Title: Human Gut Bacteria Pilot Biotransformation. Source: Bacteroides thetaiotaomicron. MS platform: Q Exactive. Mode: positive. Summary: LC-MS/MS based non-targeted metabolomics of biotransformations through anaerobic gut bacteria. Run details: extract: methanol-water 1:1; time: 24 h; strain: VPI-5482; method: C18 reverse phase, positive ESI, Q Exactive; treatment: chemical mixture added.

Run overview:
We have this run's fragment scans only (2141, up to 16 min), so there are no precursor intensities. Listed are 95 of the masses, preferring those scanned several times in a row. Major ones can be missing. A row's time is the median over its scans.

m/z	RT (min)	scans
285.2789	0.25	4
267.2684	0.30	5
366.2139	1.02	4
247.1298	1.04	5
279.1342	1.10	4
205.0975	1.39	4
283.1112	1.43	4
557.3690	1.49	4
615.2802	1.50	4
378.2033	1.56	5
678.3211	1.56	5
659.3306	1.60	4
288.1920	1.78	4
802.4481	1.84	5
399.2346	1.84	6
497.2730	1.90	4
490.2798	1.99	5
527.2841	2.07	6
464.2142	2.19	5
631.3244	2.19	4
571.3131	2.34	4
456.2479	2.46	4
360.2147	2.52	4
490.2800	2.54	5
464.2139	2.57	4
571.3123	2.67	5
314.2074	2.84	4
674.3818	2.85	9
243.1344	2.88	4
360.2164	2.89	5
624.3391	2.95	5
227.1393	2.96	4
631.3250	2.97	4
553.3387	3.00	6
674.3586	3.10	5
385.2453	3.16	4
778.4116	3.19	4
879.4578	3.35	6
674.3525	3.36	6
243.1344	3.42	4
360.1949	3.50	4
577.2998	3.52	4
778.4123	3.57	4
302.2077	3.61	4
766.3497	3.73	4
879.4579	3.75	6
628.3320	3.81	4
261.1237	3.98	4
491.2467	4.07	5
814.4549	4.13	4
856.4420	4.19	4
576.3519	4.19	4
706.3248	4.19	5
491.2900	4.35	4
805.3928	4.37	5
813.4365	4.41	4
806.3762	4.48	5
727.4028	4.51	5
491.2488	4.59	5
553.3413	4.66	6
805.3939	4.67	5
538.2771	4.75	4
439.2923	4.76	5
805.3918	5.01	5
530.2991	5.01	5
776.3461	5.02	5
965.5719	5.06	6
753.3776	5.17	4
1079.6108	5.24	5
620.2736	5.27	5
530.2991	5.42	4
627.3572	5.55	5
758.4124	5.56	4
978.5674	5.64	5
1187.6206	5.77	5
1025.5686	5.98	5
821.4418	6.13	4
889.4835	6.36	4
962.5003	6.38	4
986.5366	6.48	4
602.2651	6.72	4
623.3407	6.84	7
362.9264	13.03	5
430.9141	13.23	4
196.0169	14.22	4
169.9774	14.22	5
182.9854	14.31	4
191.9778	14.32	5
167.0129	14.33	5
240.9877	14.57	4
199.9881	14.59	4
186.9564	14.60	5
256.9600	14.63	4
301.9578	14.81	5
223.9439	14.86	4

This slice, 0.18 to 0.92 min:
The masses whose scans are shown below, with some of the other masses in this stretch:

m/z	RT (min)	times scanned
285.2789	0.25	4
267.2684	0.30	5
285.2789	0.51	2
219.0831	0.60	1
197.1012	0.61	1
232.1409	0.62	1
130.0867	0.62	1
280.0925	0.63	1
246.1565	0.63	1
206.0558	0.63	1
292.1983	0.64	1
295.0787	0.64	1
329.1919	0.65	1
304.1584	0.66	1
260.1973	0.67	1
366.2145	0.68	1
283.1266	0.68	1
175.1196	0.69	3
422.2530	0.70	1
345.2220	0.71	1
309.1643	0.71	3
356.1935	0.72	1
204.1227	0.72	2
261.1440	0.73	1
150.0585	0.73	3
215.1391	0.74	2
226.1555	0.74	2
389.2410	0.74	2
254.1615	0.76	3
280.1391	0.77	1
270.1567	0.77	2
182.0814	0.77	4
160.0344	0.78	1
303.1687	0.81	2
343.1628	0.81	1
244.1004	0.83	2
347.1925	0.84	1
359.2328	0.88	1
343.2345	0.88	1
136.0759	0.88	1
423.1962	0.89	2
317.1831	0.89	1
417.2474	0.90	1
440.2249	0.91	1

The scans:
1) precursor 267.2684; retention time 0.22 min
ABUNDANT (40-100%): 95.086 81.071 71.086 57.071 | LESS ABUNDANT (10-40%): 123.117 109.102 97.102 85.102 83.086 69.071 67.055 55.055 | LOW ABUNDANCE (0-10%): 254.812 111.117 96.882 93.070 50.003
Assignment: Composition C18H35O+; not identified further. Estimated probability 1.00.
Peak assignments: 55.055 C4H7+ | 57.071 C4H9+ | 67.055 C5H7+ | 69.071 C5H9+ | 71.086 C5H11+ | 81.071 C6H9+ | 83.086 C6H11+ | 85.102 C6H13+ | 95.086 C7H11+ | 97.102 C7H13+ | 109.102 C8H13+ | 111.117 C8H15+ | 123.117 C9H15+

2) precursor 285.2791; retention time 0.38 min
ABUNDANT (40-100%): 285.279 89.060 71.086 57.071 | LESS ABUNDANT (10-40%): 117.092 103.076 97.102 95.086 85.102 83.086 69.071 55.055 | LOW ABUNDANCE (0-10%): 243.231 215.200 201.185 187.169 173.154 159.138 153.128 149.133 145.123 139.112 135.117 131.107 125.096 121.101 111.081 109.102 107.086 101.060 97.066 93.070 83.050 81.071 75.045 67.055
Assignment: Likely stearic acid, CCCCCCCCCCCCCCCCCC(=O)O or a close isomer (C18H36O2, [M+H]+). Estimated probability 0.82.
Peak assignments: 55.055 C4H7+ | 57.071 C4H9+ | 67.055 C5H7+ | 69.071 C5H9+ | 71.086 C5H11+ | 75.045 C3H7O2+ | 81.071 C6H9+ | 83.086 C6H11+ | 85.102 C6H13+ | 93.070 C7H9+ | 95.086 C7H11+ | 97.066 C6H9O+ | 97.102 C7H13+ | 103.076 C5H11O2+ | 107.086 C8H11+ | 109.102 C8H13+ | 117.092 C6H13O2+ | 121.101 C9H13+ | 125.096 C8H13O+ | 135.117 C10H15+ | 139.112 C9H15O+ | 149.133 C11H17+ | 285.279 C18H37O2+ (precursor)
Structure candidates for C18H36O2 [M+H]+, most likely first: stearic acid, CCCCCCCCCCCCCCCCCC(=O)O: 26% | ethyl hexadecanoate, CCCCCCCCCCCCCCCC(=O)OCC: 6% | not listed: 68%

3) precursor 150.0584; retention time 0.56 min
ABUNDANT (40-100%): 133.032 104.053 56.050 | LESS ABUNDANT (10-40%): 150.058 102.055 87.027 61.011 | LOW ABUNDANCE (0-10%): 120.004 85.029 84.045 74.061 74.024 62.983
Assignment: [M+H]+, C5H11NO2S, CSCCC(N)C(=O)O, Methionine [level 2].
Peak assignments: 56.050 C3H6N+ (C2H6O2S lost) | 61.011 C2H5S+ (C3H7NO2 lost) | 74.024 C2H4NO2+ (C3H8S lost) | 74.061 C3H8NO+ (C2H4OS lost) | 84.045 C4H6NO+ | 85.029 C4H5O2+ | 87.027 C4H7S+ (CH5NO2 lost) | 102.055 C4H8NO2+ (CH4S lost) | 104.053 C4H10NS+ (CH2O2 lost) | 133.032 C5H9O2S+ (NH3 lost) | 150.058 C5H12NO2S+ (precursor)

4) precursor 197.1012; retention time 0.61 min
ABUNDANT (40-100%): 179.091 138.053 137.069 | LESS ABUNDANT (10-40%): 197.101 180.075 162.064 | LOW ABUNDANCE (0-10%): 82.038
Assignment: Arginine, C6H14N4O2, [M+Na]+, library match (level 2). SMILES N=C(N)NCCCC(N)C(=O)O.
Peak assignments: 137.069 C5H10N2NaO+ (CH4N2O lost) | 138.053 C5H9NNaO2+ (CH5N3 lost) | 179.091 C6H12N4NaO+ (H2O lost) | 180.075 C6H11N3NaO2+ (NH3 lost) | 197.101 C6H14N4NaO2+ (precursor)

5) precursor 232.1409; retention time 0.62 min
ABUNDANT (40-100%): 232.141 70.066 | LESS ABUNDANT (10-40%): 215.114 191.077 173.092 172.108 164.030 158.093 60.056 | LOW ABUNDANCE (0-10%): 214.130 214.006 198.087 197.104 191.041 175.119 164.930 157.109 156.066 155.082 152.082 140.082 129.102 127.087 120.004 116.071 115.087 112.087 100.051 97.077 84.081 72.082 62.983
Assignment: C8H18N5O3+; most likely C8H17N5O3 as [M+H]+. No structure assigned. Estimated probability 0.99.
Peak assignments: 70.066 C4H8N+ | 97.077 C5H9N2+ | 100.051 C3H6N3O+ | 112.087 C5H10N3+ | 115.087 C5H11N2O+ | 116.071 C5H10NO2+ | 129.102 C6H13N2O+ | 140.082 C6H10N3O+ (C2H8N2O2 lost) | 155.082 C7H11N2O2+ (CH7N3O lost) | 157.109 C6H13N4O+ (C2H5NO2 lost) | 158.093 C6H12N3O2+ (C2H6N2O lost) | 172.108 C7H14N3O2+ (CH4N2O lost) | 173.092 C7H13N2O3+ (CH5N3 lost) | 175.119 C6H15N4O2+ (C2H3NO lost) | 197.104 C8H13N4O2+ (H2O + NH3 lost) | 215.114 C8H15N4O3+ (NH3 lost) | 232.141 C8H18N5O3+ (precursor)
Structure candidates for C8H17N5O3 [M+H]+, most likely first: Gly-Arg, N=C(N)NCCCC(NC(=O)CN)C(=O)O: 25% | Arginylglycine, N=C(N)NCCCC(N)C(=O)NCC(=O)O: 7% | not listed: 68%

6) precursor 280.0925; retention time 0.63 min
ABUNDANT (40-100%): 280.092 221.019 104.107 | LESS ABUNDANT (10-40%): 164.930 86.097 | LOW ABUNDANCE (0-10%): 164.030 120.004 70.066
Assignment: Best structure, with high confidence: Glycero-3-phosphocholine, C[N+](C)(C)CCOP(=O)([O-])OCC(O)CO (C8H20NO6P, [M+Na]+). Estimated probability 0.97.
Peak assignments: 86.097 C5H12N+ | 104.107 C5H14NO+ choline | 221.019 C5H11NaO6P+ (C3H9N lost) | 280.092 C8H20NNaO6P+ (precursor)
Structure candidates for C8H20NO6P [M+Na]+, most likely first: Glycero-3-phosphocholine, C[N+](C)(C)CCOP(=O)([O-])OCC(O)CO: 97% | not listed: 3%

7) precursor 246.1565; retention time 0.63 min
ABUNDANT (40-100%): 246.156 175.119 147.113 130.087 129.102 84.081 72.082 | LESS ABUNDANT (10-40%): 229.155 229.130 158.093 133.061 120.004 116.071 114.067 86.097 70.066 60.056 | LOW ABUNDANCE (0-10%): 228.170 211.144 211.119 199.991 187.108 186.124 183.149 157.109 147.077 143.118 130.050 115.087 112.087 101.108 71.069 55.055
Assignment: C9H20N5O3+; most likely C9H19N5O3 as [M+H]+. No structure assigned. Estimated probability 0.98.
Peak assignments: 70.066 C4H8N+ | 72.082 C4H10N+ | 84.081 C5H10N+ | 86.097 C5H12N+ | 101.108 C5H13N2+ | 112.087 C5H10N3+ | 114.067 C4H8N3O+ | 115.087 C5H11N2O+ | 116.071 C5H10NO2+ | 129.102 C6H13N2O+ | 130.050 C5H8NO3+ | 130.087 C6H12NO2+ | 133.061 C4H9N2O3+ | 143.118 C7H15N2O+ | 147.077 C5H11N2O3+ (C4H9N3 lost) | 147.113 C6H15N2O2+ (C3H5N3O lost) | 158.093 C6H12N3O2+ (C3H8N2O lost) | 175.119 C6H15N4O2+ (C3H5NO lost) | 186.124 C8H16N3O2+ (CH4N2O lost) | 187.108 C8H15N2O3+ (CH5N3 lost) | 211.119 C9H15N4O2+ (H2O + NH3 lost) | 229.130 C9H17N4O3+ (NH3 lost) | 246.156 C9H20N5O3+ (precursor)
Structure candidates for C9H19N5O3 [M+H]+, most likely first: alanylarginine, CC(N)C(=O)NC(CCCN=C(N)N)C(=O)O: 22% | Arginylalanine, CC(NC(=O)C(N)CCCNC(=N)N)C(=O)O: 13% | not listed: 65%

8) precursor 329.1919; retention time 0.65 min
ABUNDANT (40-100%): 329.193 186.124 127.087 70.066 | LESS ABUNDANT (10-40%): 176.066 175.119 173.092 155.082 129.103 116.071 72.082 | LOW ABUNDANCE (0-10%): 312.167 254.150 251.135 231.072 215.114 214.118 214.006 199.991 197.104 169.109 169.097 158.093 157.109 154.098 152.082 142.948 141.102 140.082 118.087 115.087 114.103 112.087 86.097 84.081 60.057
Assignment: C13H25N6O4+; most likely C13H24N6O4 as [M+H]+. No structure assigned. Estimated probability 0.97. Class: Polypeptides.
Peak assignments: 70.066 C4H8N+ | 72.082 C4H10N+ | 84.081 C5H10N+ | 86.097 C5H12N+ | 112.087 C5H10N3+ | 114.103 C5H12N3+ | 115.087 C5H11N2O+ | 116.071 C5H10NO2+ | 118.087 C5H12NO2+ | 127.087 C6H11N2O+ | 129.103 C6H13N2O+ | 140.082 C6H10N3O+ | 141.102 C7H13N2O+ | 152.082 C7H10N3O+ | 154.098 C7H12N3O+ | 155.082 C7H11N2O2+ | 157.109 C6H13N4O+ | 158.093 C6H12N3O2+ | 169.097 C8H13N2O2+ | 169.109 C7H13N4O+ | 173.092 C7H13N2O3+ | 175.119 C6H15N4O2+ | 186.124 C8H16N3O2+ | 197.104 C8H13N4O2+ | 214.118 C7H14N6O2+• | 215.114 C8H15N4O3+ | 254.150 C12H20N3O3+ (CH5N3O lost) | 312.167 C13H22N5O4+ (NH3 lost) | 329.193 C13H25N6O4+ (precursor)
Structure candidates for C13H24N6O4 [M+H]+, most likely first: H-Gly-Pro-Arg-OH, NCC(=O)N1CCCC1C(=O)NC(CCCN=C(N)N)C(=O)O: 42% | prolylglycylarginine, NC(N)=NCCCC(NC(=O)CNC(=O)C1CCCN1)C(=O)O: 4% | not listed: 54%

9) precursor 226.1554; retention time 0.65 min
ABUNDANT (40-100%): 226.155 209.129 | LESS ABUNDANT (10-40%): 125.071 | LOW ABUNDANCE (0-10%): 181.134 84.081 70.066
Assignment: C11H20N3O2+; most likely C11H19N3O2 as [M+H]+. No structure assigned. Estimated probability 0.81.
Peak assignments: 70.066 C4H8N+ | 84.081 C5H10N+ | 125.071 C6H9N2O+ | 181.134 C10H17N2O+ (CH3NO lost) | 209.129 C11H17N2O2+ (NH3 lost) | 226.155 C11H20N3O2+ (precursor)

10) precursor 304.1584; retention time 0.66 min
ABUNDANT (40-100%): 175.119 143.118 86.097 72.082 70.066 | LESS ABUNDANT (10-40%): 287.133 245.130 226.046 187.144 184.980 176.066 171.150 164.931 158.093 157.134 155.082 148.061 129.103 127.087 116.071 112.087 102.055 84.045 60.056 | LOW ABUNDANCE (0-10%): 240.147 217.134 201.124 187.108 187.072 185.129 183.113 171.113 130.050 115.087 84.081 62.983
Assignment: Precursor loses NH3 to 287.133. Candidate ion formulas, none certain: C14H26NO4S+, score 0.60. If right, neutral C14H25NO4S, [M+H]+. If C14H26NO4S+: fragments: 148.061 C5H10NO4+, 130.050 C5H8NO3+, 116.071 C5H10NO2+, 102.055 C4H8NO2+, 86.097 C5H12N+, 84.081 C5H10N+, 84.045 C4H6NO+, 72.082 C4H10N+, 70.066 C4H8N+.

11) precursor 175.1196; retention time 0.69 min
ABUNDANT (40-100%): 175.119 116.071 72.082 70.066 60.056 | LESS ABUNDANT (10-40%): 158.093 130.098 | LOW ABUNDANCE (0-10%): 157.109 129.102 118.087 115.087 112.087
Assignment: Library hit: Arginine; C6H14N4O2; [M+H]+; N=C(N)NCCCC(N)C(=O)O. A positional isomer or stereoisomer could give the same spectrum.
Peak assignments: 70.066 C4H8N+ | 72.082 C4H10N+ | 112.087 C5H10N3+ (CH5NO2 lost) | 115.087 C5H11N2O+ (CH4N2O lost) | 116.071 C5H10NO2+ (CH5N3 lost) | 130.098 C5H12N3O+ (CH3NO lost) | 157.109 C6H13N4O+ (H2O lost) | 158.093 C6H12N3O2+ (NH3 lost) | 175.119 C6H15N4O2+ (precursor)

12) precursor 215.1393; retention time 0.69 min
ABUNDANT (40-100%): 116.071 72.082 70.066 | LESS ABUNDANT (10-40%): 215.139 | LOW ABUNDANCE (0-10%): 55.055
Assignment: Level 2: Valylproline | C10H18N2O3 | [M+H]+ | CC(C)C(N)C(=O)N1CCCC1C(=O)O.
Peak assignments: 55.055 C4H7+ | 70.066 C4H8N+ pyrrolinium (proline/pyrrolidine immonium) | 72.082 C4H10N+ valine immonium | 116.071 C5H10NO2+ (C5H9NO lost) | 215.139 C10H19N2O3+ (precursor)

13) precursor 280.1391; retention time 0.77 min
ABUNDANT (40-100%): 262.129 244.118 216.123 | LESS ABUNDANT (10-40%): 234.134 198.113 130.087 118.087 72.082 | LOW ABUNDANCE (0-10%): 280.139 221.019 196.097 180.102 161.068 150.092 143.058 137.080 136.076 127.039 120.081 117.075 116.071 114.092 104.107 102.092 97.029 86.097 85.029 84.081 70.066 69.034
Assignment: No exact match. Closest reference: a known compound, CC(C)CC(NC(C=O)C(O)C(O)C(O)CO)C(=O)O ([M+H]+ 294.1547), shifted by -14.0157 (-CH2). Formula C11H21NO7, [M+H]+. Reads as one CH2 fewer (demethylated form or lower homolog). The link is tentative.
Peak assignments: 72.082 C4H10N+ | 85.029 C4H5O2+ | 86.097 C5H12N+ | 97.029 C5H5O2+ | 114.092 C6H12NO+ | 118.087 C5H12NO2+ | 127.039 C6H7O3+ | 150.092 C9H12NO+ | 180.102 C10H14NO2+ | 196.097 C10H14NO3+ | 198.113 C10H16NO3+ | 216.123 C10H18NO4+ (CH2O2 + H2O lost) | 234.134 C10H20NO5+ (CH2O2 lost) | 244.118 C11H18NO5+ (2 H2O lost) | 262.129 C11H20NO6+ (H2O lost) | 280.139 C11H22NO7+ (precursor)

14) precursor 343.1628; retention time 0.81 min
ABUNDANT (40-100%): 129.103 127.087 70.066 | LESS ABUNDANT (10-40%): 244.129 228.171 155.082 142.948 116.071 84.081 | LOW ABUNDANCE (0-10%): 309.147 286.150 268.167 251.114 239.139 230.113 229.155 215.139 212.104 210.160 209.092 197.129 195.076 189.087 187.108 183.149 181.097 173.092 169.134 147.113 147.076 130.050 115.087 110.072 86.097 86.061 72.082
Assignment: Tentative composition C14H23N4O6+. Estimated probability 0.67.
Peak assignments: 70.066 C4H8N+ | 72.082 C4H10N+ | 84.081 C5H10N+ | 86.061 C4H8NO+ | 86.097 C5H12N+ | 116.071 C5H10NO2+ | 127.087 C6H11N2O+ | 129.103 C6H13N2O+ | 147.076 C5H11N2O3+ | 155.082 C7H11N2O2+ | 173.092 C7H13N2O3+ | 183.149 C10H19N2O+ | 187.108 C8H15N2O3+ | 189.087 C7H13N2O4+ | 195.076 C9H11N2O3+ | 209.092 C10H13N2O3+ | 215.139 C10H19N2O3+ | 228.171 C11H22N3O2+ | 244.129 C10H18N3O4+ (C4H5NO2 lost)

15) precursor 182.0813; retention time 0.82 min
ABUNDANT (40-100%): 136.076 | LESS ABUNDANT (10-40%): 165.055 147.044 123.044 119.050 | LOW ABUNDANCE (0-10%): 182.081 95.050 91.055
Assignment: Tyrosine, C9H11NO3, [M+H]+, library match (level 2). SMILES NC(Cc1ccc(O)cc1)C(=O)O.
Peak assignments: 91.055 C7H7+ (C2H5NO3 lost) | 95.050 C6H7O+ (C3H5NO2 lost) | 119.050 C8H7O+ (CH5NO2 lost) | 123.044 C7H7O2+ (C2H5NO lost) | 136.076 C8H10NO+ (CH2O2 lost) | 147.044 C9H7O2+ (H2O + NH3 lost) | 165.055 C9H9O3+ (NH3 lost) | 182.081 C9H12NO3+ (precursor)

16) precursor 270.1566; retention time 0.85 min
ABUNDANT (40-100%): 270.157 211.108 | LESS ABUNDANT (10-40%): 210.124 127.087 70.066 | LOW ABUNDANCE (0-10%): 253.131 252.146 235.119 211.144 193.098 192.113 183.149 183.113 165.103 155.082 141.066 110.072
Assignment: C11H20N5O3+; most likely C11H19N5O3 as [M+H]+. No structure assigned. Estimated probability 0.92.
Peak assignments: 70.066 C4H8N+ | 127.087 C6H11N2O+ | 155.082 C7H11N2O2+ | 165.103 C9H13N2O+ | 183.113 C9H15N2O2+ (C2H5N3O lost) | 193.098 C10H13N2O2+ (CH7N3O lost) | 210.124 C10H16N3O2+ (CH4N2O lost) | 211.108 C10H15N2O3+ (CH5N3 lost) | 252.146 C11H18N5O2+ (H2O lost) | 270.157 C11H20N5O3+ (precursor)
Structure candidates for C11H19N5O3 [M+H]+, most likely first: N=C(N)NCCCC1NC(=O)C2CC(O)CN2C1=O (in silico): 17% | not listed: 83%

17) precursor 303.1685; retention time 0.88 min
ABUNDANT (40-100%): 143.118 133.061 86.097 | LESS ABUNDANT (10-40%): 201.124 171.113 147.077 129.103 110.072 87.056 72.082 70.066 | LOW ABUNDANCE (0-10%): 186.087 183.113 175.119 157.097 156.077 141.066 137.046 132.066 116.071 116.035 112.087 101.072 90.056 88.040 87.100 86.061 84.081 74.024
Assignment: C12H23N4O5+; most likely C12H22N4O5 as [M+H]+. No structure assigned. Estimated probability 0.95.
Peak assignments: 70.066 C4H8N+ | 72.082 C4H10N+ | 84.081 C5H10N+ | 86.097 C5H12N+ | 87.056 C3H7N2O+ | 90.056 C3H8NO2+ | 110.072 C5H8N3+ | 129.103 C6H13N2O+ | 132.066 C5H10NO3+ | 133.061 C4H9N2O3+ | 143.118 C7H15N2O+ | 147.077 C5H11N2O3+ | 157.097 C7H13N2O2+ | 171.113 C8H15N2O2+ | 201.124 C9H17N2O3+

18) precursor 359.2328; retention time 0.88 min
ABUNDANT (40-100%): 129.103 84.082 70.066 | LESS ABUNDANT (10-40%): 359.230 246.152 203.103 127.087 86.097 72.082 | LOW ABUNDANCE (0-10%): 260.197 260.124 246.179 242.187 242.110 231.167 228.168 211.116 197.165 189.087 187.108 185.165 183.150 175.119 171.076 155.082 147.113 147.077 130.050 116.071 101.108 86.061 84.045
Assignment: Small ions: 155.082 C7H11N2O2+, 147.077 C5H11N2O3+, 130.050 C5H8NO3+, 129.103 C6H13N2O+, 127.087 C6H11N2O+, 86.097 C5H12N+, 86.061 C4H8NO+, 84.082 C5H10N+. Possible markers: 86.097 (leucine or isoleucine immonium), 84.082 (lysine or pipecolate immonium).

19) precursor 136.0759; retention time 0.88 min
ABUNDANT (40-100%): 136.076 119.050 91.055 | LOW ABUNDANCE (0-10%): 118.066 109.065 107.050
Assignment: Composition C8H10NO+; not identified further. Possibly formed in the source. Estimated probability 1.00.
Peak assignments: 91.055 C7H7+ (CH3NO lost) | 118.066 C8H8N+ (H2O lost) | 119.050 C8H7O+ (NH3 lost) | 136.076 C8H10NO+ (precursor)

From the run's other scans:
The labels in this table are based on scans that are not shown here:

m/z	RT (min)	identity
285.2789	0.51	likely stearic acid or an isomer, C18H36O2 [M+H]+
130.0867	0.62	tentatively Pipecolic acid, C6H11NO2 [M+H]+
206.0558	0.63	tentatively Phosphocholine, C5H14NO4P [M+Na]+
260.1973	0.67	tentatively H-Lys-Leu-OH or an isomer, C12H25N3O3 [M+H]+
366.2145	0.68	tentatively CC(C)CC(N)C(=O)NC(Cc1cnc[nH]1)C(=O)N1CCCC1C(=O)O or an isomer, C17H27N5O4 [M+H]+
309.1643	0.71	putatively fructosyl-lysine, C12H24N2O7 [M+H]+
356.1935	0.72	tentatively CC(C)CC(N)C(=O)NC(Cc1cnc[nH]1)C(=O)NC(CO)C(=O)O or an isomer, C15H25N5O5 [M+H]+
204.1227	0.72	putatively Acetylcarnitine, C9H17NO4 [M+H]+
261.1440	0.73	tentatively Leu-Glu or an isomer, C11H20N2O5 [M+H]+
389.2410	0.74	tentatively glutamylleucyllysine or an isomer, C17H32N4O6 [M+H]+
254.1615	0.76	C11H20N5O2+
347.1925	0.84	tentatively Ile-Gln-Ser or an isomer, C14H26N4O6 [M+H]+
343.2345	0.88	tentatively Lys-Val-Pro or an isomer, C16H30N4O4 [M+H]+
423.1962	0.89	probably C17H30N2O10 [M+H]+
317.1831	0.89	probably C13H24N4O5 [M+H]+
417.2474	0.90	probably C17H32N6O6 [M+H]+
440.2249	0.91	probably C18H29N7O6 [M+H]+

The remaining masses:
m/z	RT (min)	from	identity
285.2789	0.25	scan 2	likely stearic acid or an isomer, C18H36O2 [M+H]+
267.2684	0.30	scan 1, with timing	probably [M+H-H2O]+ of the molecule that gives 285.2789 (likely stearic acid or an isomer)
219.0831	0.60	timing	probably [M+2Na-H]+ of the molecule that gives 197.1012 (putatively Arginine)
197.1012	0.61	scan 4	putatively Arginine, C6H14N4O2 [M+Na]+
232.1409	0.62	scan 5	probably C8H17N5O3 [M+H]+
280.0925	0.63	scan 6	Glycero-3-phosphocholine, C8H20NO6P [M+Na]+
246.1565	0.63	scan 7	probably C9H19N5O3 [M+H]+
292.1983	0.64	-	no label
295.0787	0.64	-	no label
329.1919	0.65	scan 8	probably C13H24N6O4 [M+H]+
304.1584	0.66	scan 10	no label
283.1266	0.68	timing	probably [M+Na]+ of the molecule that gives 261.1440 (tentatively Leu-Glu or an isomer)
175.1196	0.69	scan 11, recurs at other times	putatively Arginine, C6H14N4O2 [M+H]+ (perhaps background, or a peak's tail)
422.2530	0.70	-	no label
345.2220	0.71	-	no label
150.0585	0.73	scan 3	putatively Methionine, C5H11NO2S [M+H]+
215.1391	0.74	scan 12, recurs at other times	putatively Valylproline, C10H18N2O3 [M+H]+ (perhaps background, or a peak's tail)
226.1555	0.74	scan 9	probably C11H19N3O2 [M+H]+
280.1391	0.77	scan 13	probably C11H21NO7 [M+H]+
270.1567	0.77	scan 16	probably C11H19N5O3 [M+H]+
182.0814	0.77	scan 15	putatively Tyrosine, C9H11NO3 [M+H]+
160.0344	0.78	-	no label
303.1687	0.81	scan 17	probably C12H22N4O5 [M+H]+
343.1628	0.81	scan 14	tentatively C14H23N4O6+
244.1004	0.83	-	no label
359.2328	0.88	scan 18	no label
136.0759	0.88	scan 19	C8H10NO+

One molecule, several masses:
- At 0.25 min, 2 masses probably come from one molecule, likely stearic acid or an isomer (C18H36O2): 285.2789 [M+H]+ and 267.2684 [M+H-H2O]+.
- At 0.61 min, 2 masses probably come from one molecule, putatively Arginine (C6H14N4O2): 197.1012 [M+Na]+ and 219.0831 [M+2Na-H]+.
- At 0.73 min, 2 masses probably come from one molecule, tentatively Leu-Glu or an isomer (C11H20N2O5): 261.1440 [M+H]+ and 283.1266 [M+Na]+.